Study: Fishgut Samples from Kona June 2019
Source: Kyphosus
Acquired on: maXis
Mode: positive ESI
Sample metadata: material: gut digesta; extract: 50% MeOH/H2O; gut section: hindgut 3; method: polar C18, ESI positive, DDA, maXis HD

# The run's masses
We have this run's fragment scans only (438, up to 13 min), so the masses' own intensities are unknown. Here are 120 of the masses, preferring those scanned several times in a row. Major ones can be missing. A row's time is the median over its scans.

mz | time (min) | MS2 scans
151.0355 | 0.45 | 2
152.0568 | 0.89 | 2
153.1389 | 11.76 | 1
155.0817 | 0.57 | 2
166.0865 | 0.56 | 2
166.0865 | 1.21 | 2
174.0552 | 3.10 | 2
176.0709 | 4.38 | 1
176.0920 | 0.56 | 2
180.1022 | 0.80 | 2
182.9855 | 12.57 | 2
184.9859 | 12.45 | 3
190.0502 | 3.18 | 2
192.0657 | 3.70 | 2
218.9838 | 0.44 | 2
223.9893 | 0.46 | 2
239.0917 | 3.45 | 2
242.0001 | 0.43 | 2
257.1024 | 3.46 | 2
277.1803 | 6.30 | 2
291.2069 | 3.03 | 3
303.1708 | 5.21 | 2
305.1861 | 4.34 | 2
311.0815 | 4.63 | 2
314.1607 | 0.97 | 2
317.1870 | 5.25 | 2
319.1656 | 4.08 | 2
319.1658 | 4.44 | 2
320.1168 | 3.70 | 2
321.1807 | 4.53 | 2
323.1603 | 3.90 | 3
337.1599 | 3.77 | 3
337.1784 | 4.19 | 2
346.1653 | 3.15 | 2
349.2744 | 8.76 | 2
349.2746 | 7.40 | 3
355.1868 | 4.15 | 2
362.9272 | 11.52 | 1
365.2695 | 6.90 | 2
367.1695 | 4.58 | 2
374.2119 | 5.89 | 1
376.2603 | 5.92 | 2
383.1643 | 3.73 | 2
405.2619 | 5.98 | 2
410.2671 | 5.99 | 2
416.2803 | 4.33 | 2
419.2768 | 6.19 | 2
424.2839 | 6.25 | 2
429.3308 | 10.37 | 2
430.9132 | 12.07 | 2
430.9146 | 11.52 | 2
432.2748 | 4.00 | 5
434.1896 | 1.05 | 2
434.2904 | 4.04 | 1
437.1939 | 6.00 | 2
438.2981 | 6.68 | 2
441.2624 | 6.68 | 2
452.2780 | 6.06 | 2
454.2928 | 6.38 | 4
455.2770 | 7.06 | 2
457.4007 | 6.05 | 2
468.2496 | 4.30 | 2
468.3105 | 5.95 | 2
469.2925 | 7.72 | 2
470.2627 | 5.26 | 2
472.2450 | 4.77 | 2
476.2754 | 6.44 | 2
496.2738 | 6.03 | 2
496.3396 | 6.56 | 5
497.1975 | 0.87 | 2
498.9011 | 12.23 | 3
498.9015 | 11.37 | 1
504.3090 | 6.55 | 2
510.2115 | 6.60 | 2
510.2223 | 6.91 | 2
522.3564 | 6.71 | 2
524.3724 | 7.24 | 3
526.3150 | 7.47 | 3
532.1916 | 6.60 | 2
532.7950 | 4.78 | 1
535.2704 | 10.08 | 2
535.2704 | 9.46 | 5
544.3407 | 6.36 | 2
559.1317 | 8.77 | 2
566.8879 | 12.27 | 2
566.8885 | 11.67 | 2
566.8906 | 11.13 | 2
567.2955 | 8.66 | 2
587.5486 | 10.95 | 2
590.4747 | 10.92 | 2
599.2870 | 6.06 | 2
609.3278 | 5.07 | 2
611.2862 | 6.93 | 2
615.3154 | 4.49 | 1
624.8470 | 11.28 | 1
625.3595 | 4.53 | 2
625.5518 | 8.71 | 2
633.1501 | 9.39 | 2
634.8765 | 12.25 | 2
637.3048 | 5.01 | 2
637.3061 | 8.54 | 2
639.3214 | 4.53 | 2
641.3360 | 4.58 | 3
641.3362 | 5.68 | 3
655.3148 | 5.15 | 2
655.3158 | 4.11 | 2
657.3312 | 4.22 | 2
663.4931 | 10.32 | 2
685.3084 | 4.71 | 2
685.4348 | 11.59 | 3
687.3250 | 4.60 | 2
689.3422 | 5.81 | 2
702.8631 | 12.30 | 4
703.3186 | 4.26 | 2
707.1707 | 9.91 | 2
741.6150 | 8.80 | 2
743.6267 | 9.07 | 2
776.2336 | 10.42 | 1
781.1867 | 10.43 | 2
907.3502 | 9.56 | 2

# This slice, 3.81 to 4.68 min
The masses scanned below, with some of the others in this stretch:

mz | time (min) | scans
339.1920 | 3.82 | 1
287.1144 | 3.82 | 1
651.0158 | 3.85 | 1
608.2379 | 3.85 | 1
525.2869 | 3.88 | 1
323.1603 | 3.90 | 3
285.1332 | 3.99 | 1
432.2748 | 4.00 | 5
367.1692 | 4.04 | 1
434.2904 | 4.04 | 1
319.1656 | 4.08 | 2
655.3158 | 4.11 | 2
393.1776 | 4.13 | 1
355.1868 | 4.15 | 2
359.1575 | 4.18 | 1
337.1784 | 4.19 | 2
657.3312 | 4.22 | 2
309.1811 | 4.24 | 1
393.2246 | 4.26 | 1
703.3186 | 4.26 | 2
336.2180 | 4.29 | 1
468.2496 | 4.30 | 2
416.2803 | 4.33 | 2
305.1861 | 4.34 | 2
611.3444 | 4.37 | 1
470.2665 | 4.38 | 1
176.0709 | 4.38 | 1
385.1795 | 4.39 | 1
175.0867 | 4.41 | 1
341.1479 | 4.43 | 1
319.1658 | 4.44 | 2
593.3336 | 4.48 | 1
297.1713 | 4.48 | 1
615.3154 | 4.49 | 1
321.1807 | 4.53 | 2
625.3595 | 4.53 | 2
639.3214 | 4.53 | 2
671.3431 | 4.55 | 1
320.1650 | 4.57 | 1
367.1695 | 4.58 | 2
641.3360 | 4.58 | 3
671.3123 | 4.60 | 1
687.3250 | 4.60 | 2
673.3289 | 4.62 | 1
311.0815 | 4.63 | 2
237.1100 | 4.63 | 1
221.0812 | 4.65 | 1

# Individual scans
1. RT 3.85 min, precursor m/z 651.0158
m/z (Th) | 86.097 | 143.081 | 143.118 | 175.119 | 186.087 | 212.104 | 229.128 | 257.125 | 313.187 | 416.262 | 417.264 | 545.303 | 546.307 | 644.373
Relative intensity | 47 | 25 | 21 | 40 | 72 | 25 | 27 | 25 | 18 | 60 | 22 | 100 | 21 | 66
Fragments with one fitting formula: 143.118 C7H15N2O+, 143.081 C6H11N2O2+, 86.097 C5H12N+. Commonly read as 86.097 (leucine or isoleucine immonium), though other structures fit. No confident formula. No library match.

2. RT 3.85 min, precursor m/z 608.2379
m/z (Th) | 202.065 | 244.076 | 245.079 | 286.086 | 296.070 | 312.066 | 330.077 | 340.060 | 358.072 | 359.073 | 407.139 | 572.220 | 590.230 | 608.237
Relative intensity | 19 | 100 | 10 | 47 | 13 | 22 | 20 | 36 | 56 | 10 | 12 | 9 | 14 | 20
Losses from the precursor: H2O to 590.230. No confident formula. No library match.

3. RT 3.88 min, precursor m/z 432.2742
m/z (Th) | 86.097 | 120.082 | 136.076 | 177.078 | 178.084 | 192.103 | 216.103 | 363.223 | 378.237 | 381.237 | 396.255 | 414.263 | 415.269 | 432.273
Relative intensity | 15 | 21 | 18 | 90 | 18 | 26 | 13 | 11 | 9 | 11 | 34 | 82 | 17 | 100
Tentative composition C25H38NO5+. Confidence 0.60.
Peaks: 86.097 C5H12N+; 136.076 C8H10NO+; 177.078 C10H11NO2+•; 192.103 C11H14NO2+; 216.103 C13H14NO2+; 396.255 C25H34NO3+ (2 H2O lost); 414.263 C25H36NO4+ (H2O lost); 432.273 C25H38NO5+ (precursor)

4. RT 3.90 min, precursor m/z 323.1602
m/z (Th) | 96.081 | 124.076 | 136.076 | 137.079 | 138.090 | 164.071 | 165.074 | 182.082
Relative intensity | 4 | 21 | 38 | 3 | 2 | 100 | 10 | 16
Tentative composition C16H23N2O5+. Confidence 0.51.
Peaks: 124.076 C7H10NO+ (C9H13NO4 lost); 136.076 C8H10NO+ (C8H13NO4 lost); 164.071 C9H10NO2+ (C7H13NO3 lost); 182.082 C9H12NO3+ (C7H11NO2 lost)

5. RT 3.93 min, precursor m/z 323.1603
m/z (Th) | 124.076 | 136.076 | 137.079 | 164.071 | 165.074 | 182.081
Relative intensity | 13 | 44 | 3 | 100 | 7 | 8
Tentative composition C16H23N2O5+. Confidence 0.51.
Peaks: 124.076 C7H10NO+ (C9H13NO4 lost); 136.076 C8H10NO+ (C8H13NO4 lost); 164.071 C9H10NO2+ (C7H13NO3 lost); 182.081 C9H12NO3+ (C7H11NO2 lost)

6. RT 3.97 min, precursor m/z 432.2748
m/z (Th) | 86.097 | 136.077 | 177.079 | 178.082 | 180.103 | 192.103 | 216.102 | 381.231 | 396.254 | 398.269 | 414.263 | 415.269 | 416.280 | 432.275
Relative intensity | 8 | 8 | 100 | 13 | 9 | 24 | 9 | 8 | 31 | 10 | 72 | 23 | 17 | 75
Tentative composition C25H38NO5+. Confidence 0.59.
Peaks: 86.097 C5H12N+; 136.077 C8H10NO+; 177.079 C10H11NO2+•; 180.103 C10H14NO2+; 192.103 C11H14NO2+; 216.102 C13H14NO2+; 396.254 C25H34NO3+ (2 H2O lost); 414.263 C25H36NO4+ (H2O lost); 432.275 C25H38NO5+ (precursor)

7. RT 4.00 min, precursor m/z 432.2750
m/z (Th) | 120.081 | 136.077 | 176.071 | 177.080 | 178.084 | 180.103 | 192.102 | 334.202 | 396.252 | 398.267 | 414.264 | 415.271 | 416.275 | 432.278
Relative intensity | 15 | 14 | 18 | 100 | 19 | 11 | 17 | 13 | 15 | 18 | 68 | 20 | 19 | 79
Tentative composition C25H38NO5+. Confidence 0.59.
Peaks: 120.081 C8H10N+; 136.077 C8H10NO+; 176.071 C10H10NO2+; 180.103 C10H14NO2+; 192.102 C11H14NO2+; 334.202 C19H28NO4+ (C6H10O lost); 396.252 C25H34NO3+ (2 H2O lost); 414.264 C25H36NO4+ (H2O lost); 415.271 C25H37NO4+•; 432.278 C25H38NO5+ (precursor)

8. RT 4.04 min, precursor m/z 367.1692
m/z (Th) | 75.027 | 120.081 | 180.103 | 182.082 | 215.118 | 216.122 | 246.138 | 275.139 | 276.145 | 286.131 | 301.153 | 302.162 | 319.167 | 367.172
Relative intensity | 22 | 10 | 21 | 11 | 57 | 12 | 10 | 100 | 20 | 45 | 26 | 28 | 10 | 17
Fragments with one fitting formula: 120.081 C8H10N+. Formula candidates: C18H27N2O4S+, score 0.44. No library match.

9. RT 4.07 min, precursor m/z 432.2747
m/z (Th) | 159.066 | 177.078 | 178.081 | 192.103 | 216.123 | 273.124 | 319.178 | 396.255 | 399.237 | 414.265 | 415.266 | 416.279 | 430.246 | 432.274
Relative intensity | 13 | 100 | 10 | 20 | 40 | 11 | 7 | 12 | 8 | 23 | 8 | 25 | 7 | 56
Formula only (level 4): C25H37NO5, [M+H]+.
Peaks: 159.066 C7H11O4+; 177.078 C10H11NO2+•; 192.103 C11H14NO2+; 216.123 C10H18NO4+; 396.255 C25H34NO3+ (2 H2O lost); 414.265 C25H36NO4+ (H2O lost); 432.274 C25H38NO5+ (precursor)

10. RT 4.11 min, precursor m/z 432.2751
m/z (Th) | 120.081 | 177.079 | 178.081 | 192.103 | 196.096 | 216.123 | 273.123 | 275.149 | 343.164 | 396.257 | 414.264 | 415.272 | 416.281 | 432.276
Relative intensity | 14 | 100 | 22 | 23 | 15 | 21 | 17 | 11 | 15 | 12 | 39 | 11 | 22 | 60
Losses from the precursor: H2O to 414.264. Fragments with one fitting formula: 120.081 C8H10N+. No confident formula. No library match.

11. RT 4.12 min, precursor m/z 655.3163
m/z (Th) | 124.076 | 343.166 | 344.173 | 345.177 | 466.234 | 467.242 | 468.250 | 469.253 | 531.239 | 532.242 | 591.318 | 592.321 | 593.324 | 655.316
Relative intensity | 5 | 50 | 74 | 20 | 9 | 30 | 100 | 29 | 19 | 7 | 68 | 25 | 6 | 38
Tentative composition C34H47N4O7S+. Confidence 0.57.
Peaks: 124.076 C7H10NO+; 466.234 C26H32N3O5+ (C8H15NO2S lost); 468.250 C26H34N3O5+ (C8H13NO2S lost); 591.318 C33H43N4O6+ (CH4OS lost); 655.316 C34H47N4O7S+ (precursor)

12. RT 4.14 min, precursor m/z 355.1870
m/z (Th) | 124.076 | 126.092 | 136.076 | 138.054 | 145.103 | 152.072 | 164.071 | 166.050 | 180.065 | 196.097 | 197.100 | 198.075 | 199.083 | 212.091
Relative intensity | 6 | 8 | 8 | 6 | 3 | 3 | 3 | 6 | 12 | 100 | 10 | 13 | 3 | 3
Fragments with one fitting formula: 136.076 C8H10NO+, 126.092 C7H12NO+, 124.076 C7H10NO+. Formula candidates: C17H27N2O6+, score 0.24. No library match.

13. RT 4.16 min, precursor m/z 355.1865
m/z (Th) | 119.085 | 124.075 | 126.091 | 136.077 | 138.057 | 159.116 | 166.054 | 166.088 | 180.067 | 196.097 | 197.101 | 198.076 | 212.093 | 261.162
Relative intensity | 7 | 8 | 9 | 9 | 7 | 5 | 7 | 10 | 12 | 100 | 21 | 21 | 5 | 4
Fragments with one fitting formula: 136.077 C8H10NO+, 119.085 C9H11+. No confident formula. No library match.

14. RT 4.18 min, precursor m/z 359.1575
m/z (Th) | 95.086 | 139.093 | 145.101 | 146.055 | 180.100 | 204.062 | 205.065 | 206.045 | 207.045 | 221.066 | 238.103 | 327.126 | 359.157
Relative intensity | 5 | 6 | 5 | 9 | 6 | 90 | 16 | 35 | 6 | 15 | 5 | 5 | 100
Tentative composition C17H24N2NaO5+.

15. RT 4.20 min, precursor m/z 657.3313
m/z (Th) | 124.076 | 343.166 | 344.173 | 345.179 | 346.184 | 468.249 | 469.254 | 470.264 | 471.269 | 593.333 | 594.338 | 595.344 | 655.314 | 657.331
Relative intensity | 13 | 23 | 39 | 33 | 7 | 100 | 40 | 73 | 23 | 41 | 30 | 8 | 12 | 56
No confident formula. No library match.

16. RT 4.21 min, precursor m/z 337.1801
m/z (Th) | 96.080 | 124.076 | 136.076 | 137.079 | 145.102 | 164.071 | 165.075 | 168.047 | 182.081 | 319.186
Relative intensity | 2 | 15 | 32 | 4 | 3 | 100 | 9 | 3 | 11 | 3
Fragments with one fitting formula: 136.076 C8H10NO+, 124.076 C7H10NO+. Commonly read as 136.076 (tyrosine immonium), though other structures fit. Formula candidates: C14H29N2O5S+, score 0.09. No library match.

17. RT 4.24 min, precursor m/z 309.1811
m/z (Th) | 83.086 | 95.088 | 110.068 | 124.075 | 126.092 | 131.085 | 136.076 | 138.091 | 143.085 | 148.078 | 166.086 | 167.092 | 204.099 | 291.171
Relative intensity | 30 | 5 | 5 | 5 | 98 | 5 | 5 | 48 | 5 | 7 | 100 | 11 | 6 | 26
Ion C16H25N2O4+; neutral C16H24N2O4, RDBE 6; structure open.
Peaks: 83.086 C6H11+; 124.075 C7H10NO+ (C9H15NO3 lost); 126.092 C7H12NO+ (C9H13NO3 lost); 131.085 C10H11+ (C6H14N2O4 lost); 136.076 C8H10NO+ (C8H15NO3 lost); 138.091 C8H12NO+ (C8H13NO3 lost); 166.086 C9H12NO2+ (C7H13NO2 lost); 291.171 C16H23N2O3+ (H2O lost)

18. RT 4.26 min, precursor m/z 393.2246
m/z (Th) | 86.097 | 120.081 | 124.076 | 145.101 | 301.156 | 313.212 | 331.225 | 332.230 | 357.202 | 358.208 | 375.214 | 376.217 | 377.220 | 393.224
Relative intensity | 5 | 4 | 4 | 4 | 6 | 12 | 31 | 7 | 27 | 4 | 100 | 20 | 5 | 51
Likely formula C20H34O6 ([M+Na]+, ion C20H34NaO6+). Confidence 0.94.
Peaks: 331.225 C19H32NaO3+ (CH2O3 lost); 375.214 C20H32NaO5+ (H2O lost)

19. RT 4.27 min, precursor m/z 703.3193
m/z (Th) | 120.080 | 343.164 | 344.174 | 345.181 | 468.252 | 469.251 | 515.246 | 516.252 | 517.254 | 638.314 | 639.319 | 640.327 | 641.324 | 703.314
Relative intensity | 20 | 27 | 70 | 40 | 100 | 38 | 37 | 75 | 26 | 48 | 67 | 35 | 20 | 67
Fragments with one fitting formula: 120.080 C8H10N+. Commonly read as 120.080 (phenylalanine immonium), though other structures fit. No confident formula. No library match.

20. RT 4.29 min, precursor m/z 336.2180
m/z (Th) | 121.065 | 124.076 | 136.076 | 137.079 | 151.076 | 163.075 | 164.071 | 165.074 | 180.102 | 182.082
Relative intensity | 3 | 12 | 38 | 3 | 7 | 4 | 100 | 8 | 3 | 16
Likely formula C19H29NO4 ([M+H]+, ion C19H30NO4+). Confidence 0.80.
Candidates for C19H29NO4 [M+H]+, with the chance of each: 2-(decanoylamino)-3-hydroxy-3-phenylpropanoic acid, CCCCCCCCCC(=O)NC(C(=O)O)C(O)c1ccccc1: 0.15; none of these: 0.85
Peaks: 124.076 C7H10NO+; 136.076 C8H10NO+; 151.076 C9H11O2+ (C10H19NO2 lost); 163.075 C10H11O2+ (C9H19NO2 lost); 164.071 C9H10NO2+ (C10H20O2 lost); 182.082 C9H12NO3+ (C10H18O lost)

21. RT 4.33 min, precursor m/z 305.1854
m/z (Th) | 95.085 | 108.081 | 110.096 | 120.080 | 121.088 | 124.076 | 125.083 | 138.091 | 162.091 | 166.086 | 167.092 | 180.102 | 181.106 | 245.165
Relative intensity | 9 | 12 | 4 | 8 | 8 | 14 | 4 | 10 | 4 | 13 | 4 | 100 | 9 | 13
Composition C17H25N2O3+; not identified further. Confidence 0.98.
Peaks: 95.085 C7H11+; 108.081 C7H10N+ (C10H15NO3 lost); 120.080 C8H10N+ (C9H15NO3 lost); 124.076 C7H10NO+ (C10H15NO2 lost); 138.091 C8H12NO+ (C9H13NO2 lost); 162.091 C10H12NO+ (C7H13NO2 lost); 166.086 C9H12NO2+ (C8H13NO lost); 180.102 C10H14NO2+ (C7H11NO lost); 245.165 C15H21N2O+ (C2H4O2 lost)

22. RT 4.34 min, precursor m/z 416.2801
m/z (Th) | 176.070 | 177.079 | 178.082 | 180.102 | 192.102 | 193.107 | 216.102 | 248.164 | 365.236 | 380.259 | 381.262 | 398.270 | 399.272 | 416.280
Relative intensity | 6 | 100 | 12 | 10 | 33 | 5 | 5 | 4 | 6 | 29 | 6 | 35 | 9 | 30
Composition C25H38NO4+; not identified further. Confidence 0.99.
Peaks: 176.070 C10H10NO2+; 177.079 C10H11NO2+•; 180.102 C10H14NO2+; 192.102 C11H14NO2+; 216.102 C13H14NO2+; 380.259 C25H34NO2+ (2 H2O lost); 398.270 C25H36NO3+ (H2O lost); 416.280 C25H38NO4+ (precursor)

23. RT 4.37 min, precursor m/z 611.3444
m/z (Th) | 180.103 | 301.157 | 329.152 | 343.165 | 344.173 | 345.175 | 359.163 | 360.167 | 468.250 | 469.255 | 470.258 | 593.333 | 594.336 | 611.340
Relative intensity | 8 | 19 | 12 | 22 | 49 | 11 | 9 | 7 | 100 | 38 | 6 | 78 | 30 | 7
Likely formula C33H46N4O7 ([M+H]+, ion C33H47N4O7+). Confidence 0.98.
Candidates for C33H46N4O7 [M+H]+, with the chance of each: CCC1C(C=C2NC(Cc3[nH]c(CC4NC(=O)C(C(C)O)=C4C)c(C)c3CCC(=O)O)=C(CCC(=O)O)C2C)NC(=O)C1C: 0.06; CC=C1C(O)NC(Cc2[nH]c(C=c3[nH]c(=C(O)C4NC(=O)C(C)C4CC)c(C)c3CCC(=O)O)c(CCC(=O)O)c2C)C1C: 0.06; none of these: 0.88
Peaks: 301.157 C17H21N2O3+; 343.165 C19H23N2O4+; 344.173 C19H24N2O4+•; 359.163 C19H23N2O5+; 468.250 C26H34N3O5+ (C7H13NO2 lost); 593.333 C33H45N4O6+ (H2O lost); 611.340 C33H47N4O7+ (precursor)

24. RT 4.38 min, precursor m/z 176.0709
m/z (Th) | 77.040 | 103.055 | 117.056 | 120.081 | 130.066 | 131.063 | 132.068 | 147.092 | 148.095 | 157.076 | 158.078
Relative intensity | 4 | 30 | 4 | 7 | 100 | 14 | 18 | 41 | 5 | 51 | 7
Likely formula C10H9NO2 ([M+H]+, ion C10H10NO2+). Confidence 0.99.
Candidates for C10H9NO2 [M+H]+, with the chance of each: Indole-3-acetic acid, O=C(O)Cc1c[nH]c2ccccc12: 0.30; none of these: 0.70
Peaks: 103.055 C8H7+ (C2H3NO2 lost); 120.081 C8H10N+ (C2O2 lost); 130.066 C9H8N+ (CH2O2 lost)

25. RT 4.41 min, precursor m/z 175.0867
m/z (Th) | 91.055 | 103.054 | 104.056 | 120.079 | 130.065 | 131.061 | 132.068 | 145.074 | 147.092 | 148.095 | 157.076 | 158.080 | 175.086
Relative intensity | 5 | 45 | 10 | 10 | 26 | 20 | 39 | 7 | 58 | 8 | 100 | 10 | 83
Likely formula C10H10N2O ([M+H]+, ion C10H11N2O+). Confidence 0.95.
Peaks: 91.055 C7H7+ (C3H4N2O lost); 103.054 C8H7+ (C2H4N2O lost); 130.065 C9H8N+ (CH3NO lost); 131.061 C8H7N2+ (C2H4O lost); 132.068 C8H8N2+•; 147.092 C9H11N2+ (CO lost); 157.076 C10H9N2+ (H2O lost); 175.086 C10H11N2O+ (precursor)

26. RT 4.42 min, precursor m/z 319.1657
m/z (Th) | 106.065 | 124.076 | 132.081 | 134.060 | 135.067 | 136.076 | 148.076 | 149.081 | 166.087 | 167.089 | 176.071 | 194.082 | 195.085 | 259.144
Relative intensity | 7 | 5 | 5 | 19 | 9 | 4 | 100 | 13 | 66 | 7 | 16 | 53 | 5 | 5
Likely formula C17H22N2O4 ([M+H]+, ion C17H23N2O4+). Confidence 0.88.
Peaks: 106.065 C7H8N+; 124.076 C7H10NO+ (C10H13NO3 lost); 132.081 C9H10N+ (C8H13NO4 lost); 134.060 C8H8NO+ (C9H15NO3 lost); 136.076 C8H10NO+ (C9H13NO3 lost); 148.076 C9H10NO+ (C8H13NO3 lost); 166.087 C9H12NO2+ (C8H11NO2 lost); 176.071 C10H10NO2+ (C7H13NO2 lost); 194.082 C10H12NO3+ (C7H11NO lost); 259.144 C15H19N2O2+ (C2H4O2 lost)

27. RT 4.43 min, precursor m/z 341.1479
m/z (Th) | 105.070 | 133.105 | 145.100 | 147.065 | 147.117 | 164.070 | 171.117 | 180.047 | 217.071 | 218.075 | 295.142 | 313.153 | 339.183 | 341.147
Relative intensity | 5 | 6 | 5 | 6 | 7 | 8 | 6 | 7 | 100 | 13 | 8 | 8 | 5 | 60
Comes out with scan 26, and the two masses fit one molecule, C17H22N2O4, as [M+H]+ there and [M+Na]+ here. The ion is then C17H22N2NaO4+.
Peaks: 105.070 C8H9+; 147.065 C6H11O4+ (C11H11N2Na lost); 147.117 C11H15+ (C6H7N2NaO4 lost); 164.070 C9H10NO2+ (C8H12NNaO2 lost); 171.117 C13H15+ (C4H7N2NaO4 lost); 217.071 C10H12NNaO3+•; 295.142 C16H20N2NaO2+ (CH2O2 lost); 313.153 C16H22N2NaO3+ (CO lost); 341.147 C17H22N2NaO4+ (precursor)

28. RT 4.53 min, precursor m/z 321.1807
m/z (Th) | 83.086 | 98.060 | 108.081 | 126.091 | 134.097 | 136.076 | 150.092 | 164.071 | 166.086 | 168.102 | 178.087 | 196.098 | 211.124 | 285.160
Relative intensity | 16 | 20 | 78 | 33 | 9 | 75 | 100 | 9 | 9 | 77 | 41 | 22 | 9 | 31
Likely formula C17H24N2O4 ([M+H]+, ion C17H25N2O4+). Confidence 0.88.
Peaks: 83.086 C6H11+; 98.060 C5H8NO+; 108.081 C7H10N+; 126.091 C7H12NO+ (C10H13NO3 lost); 134.097 C9H12N+ (C8H13NO4 lost); 136.076 C8H10NO+ (C9H15NO3 lost); 150.092 C9H12NO+ (C8H13NO3 lost); 164.071 C9H10NO2+ (C8H15NO2 lost); 166.086 C9H12NO2+ (C8H13NO2 lost); 168.102 C9H14NO2+ (C8H11NO2 lost); 178.087 C10H12NO2+ (C7H13NO2 lost); 196.098 C10H14NO3+ (C7H11NO lost); 211.124 C14H15N2+; 285.160 C17H21N2O2+ (2 H2O lost)

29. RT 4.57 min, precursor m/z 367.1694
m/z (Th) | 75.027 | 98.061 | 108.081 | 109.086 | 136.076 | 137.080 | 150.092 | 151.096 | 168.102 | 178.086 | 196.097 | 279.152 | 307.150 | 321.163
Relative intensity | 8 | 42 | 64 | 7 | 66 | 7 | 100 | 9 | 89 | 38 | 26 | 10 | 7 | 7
Tentative composition C18H27N2O4S+. Confidence 0.60.
Peaks: 75.027 C3H7S+; 98.061 C5H8NO+; 108.081 C7H10N+; 136.076 C8H10NO+; 150.092 C9H12NO+; 168.102 C9H14NO2+ (C9H13NO2S lost); 178.086 C10H12NO2+ (C8H15NO2S lost); 196.097 C10H14NO3+ (C8H13NOS lost); 279.152 C15H23N2OS+ (C3H4O3 lost); 307.150 C16H23N2O2S+ (C2H4O2 lost); 321.163 C17H25N2O2S+ (CH2O2 lost)

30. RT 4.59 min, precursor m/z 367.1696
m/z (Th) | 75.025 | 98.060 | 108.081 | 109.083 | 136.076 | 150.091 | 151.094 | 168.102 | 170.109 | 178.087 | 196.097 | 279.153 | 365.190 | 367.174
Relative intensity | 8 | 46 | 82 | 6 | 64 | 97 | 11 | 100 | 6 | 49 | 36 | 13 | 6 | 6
Tentative composition C18H27N2O4S+. Confidence 0.60.
Peaks: 98.060 C5H8NO+; 108.081 C7H10N+; 136.076 C8H10NO+; 150.091 C9H12NO+; 168.102 C9H14NO2+ (C9H13NO2S lost); 178.087 C10H12NO2+ (C8H15NO2S lost); 196.097 C10H14NO3+ (C8H13NOS lost); 279.153 C15H23N2OS+ (C3H4O3 lost)

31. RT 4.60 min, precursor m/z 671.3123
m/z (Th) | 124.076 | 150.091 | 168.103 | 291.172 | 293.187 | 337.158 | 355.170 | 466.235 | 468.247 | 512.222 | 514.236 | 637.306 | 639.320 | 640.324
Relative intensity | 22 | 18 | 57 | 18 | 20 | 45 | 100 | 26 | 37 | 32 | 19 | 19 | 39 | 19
Fragments with one fitting formula: 124.076 C7H10NO+. No confident formula. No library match.

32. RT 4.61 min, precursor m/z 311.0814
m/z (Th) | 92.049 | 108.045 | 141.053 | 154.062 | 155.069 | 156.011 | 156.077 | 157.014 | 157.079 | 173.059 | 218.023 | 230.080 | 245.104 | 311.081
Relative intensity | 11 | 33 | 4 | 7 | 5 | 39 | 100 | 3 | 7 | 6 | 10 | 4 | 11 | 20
[M+H]+ of C12H14N4O4S, probably Sulfadimethoxine, COc1cc(NS(=O)(=O)c2ccc(N)cc2)nc(OC)n1. Confidence 0.79.
Candidates for C12H14N4O4S [M+H]+, with the chance of each: Sulfadimethoxine, COc1cc(NS(=O)(=O)c2ccc(N)cc2)nc(OC)n1: 0.79; sulphamoprine, COc1cc(OC)nc(NS(=O)(=O)c2ccc(N)cc2)n1: 0.09; Sulfadoxine, COc1ncnc(NS(=O)(=O)c2ccc(N)cc2)c1OC: 0.05; none of these: 0.07
Peaks: 92.049 C6H6N+ (piece *c1ccc(N)cc1); 108.045 C6H6NO+; 154.062 C6H8N3O2+ (piece *Nc1cc(OC)nc(OC)n1); 156.011 C6H6NO2S+ (piece *S(=O)(=O)c1ccc(N)cc1); 156.077 C6H10N3O2+ (piece *Nc1cc(OC)nc(OC)n1); 218.023 C6H8N3O4S+ (piece *S(=O)(=O)Nc1cc(OC)nc(OC)n1); 245.104 C12H13N4O2+ (H2O2S lost); 311.081 C12H15N4O4S+ (precursor)

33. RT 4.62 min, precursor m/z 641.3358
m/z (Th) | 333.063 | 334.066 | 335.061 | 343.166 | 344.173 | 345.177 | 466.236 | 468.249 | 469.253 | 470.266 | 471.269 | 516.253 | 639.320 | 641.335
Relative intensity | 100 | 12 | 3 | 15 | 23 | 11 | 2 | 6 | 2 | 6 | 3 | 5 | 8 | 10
Tentative composition C32H50N4NaO6S+. Another ion of the same compound would help confirm this. Confidence 0.62.
Peaks: 344.173 C20H23N3NaO+; 641.335 C32H50N4NaO6S+ (precursor)

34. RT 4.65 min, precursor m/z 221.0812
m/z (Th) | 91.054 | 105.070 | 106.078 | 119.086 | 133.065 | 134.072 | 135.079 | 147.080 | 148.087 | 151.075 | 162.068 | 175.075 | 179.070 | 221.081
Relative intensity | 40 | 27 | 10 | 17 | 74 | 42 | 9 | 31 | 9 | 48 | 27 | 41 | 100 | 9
Composition C12H13O4+; not identified further. Confidence 1.00.
Candidates for C12H14O5 [M+H-H2O]+, with the chance of each: 3,4-dimethyl-5-carboxyethyl-2-furanacrylic acid, Cc1c(C=CC(=O)O)oc(CCC(=O)O)c1C: 0.44; none of these: 0.56
Peaks: 91.054 C7H7+ (C5H6O4 lost); 105.070 C8H9+ (C4H4O4 lost); 119.086 C9H11+ (C3H2O4 lost); 133.065 C9H9O+ (C3H4O3 lost); 134.072 C9H10O+•; 147.080 C10H11O+ (C2H2O3 lost); 151.075 C9H11O2+ (C3H2O2 lost); 162.068 C10H10O2+•; 175.075 C11H11O2+ (CH2O2 lost); 179.070 C10H11O3+ (C2H2O lost); 221.081 C12H13O4+ (precursor)

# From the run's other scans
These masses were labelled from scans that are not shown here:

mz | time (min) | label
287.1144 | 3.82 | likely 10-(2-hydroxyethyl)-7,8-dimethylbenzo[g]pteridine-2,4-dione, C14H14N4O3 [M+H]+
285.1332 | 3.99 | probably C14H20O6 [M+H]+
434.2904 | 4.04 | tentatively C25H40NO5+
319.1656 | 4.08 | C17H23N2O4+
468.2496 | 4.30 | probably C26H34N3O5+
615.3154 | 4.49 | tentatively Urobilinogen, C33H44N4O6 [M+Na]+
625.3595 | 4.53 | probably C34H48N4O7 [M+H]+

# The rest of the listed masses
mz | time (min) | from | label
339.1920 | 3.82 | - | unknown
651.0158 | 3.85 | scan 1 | unknown
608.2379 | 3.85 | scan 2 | unknown
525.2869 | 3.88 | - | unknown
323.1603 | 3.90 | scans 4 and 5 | tentatively C16H23N2O5+
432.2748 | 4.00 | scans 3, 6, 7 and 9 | probably C25H37NO5 [M+H]+
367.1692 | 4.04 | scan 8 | unknown
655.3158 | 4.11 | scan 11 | tentatively C34H47N4O7S+
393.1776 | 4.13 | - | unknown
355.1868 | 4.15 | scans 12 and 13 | unknown
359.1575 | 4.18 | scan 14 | tentatively C17H24N2NaO5+
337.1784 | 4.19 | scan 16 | unknown
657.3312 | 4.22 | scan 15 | unknown
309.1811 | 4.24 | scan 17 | C16H25N2O4+
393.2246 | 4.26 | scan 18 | probably C20H34O6 [M+Na]+
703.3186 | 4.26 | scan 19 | unknown
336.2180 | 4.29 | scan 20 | probably C19H29NO4 [M+H]+
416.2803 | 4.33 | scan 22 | C25H38NO4+
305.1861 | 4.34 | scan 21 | C17H25N2O3+
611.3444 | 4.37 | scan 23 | probably C33H46N4O7 [M+H]+
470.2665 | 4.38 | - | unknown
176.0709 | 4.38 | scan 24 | probably C10H9NO2 [M+H]+
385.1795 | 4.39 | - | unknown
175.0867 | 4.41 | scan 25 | probably C10H10N2O [M+H]+
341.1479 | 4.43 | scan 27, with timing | probably [M+Na]+ of the molecule that gives 319.1658 (C17H22N2O4)
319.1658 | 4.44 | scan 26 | probably C17H22N2O4 [M+H]+
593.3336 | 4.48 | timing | probably [M+H]+ of the molecule that gives 615.3154 (tentatively Urobilinogen)
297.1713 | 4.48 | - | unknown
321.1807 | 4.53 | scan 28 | probably C17H24N2O4 [M+H]+
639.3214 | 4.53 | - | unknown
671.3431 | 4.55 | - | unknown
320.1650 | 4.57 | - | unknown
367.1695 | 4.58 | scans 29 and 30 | tentatively C18H27N2O4S+
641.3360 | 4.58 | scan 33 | tentatively C32H50N4NaO6S+
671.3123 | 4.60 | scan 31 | unknown
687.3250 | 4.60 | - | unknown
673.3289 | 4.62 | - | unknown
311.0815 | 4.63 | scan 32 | likely Sulfadimethoxine, C12H14N4O4S [M+H]+, often an added standard
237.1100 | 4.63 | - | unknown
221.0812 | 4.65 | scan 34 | C12H13O4+

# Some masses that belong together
- At 4.44 min, 2 masses probably come from one molecule, C17H22N2O4: 319.1658 [M+H]+ and 341.1479 [M+Na]+.
- At 4.49 min, 2 masses probably come from one molecule, tentatively Urobilinogen (C33H44N4O6): 615.3154 [M+Na]+ and 593.3336 [M+H]+.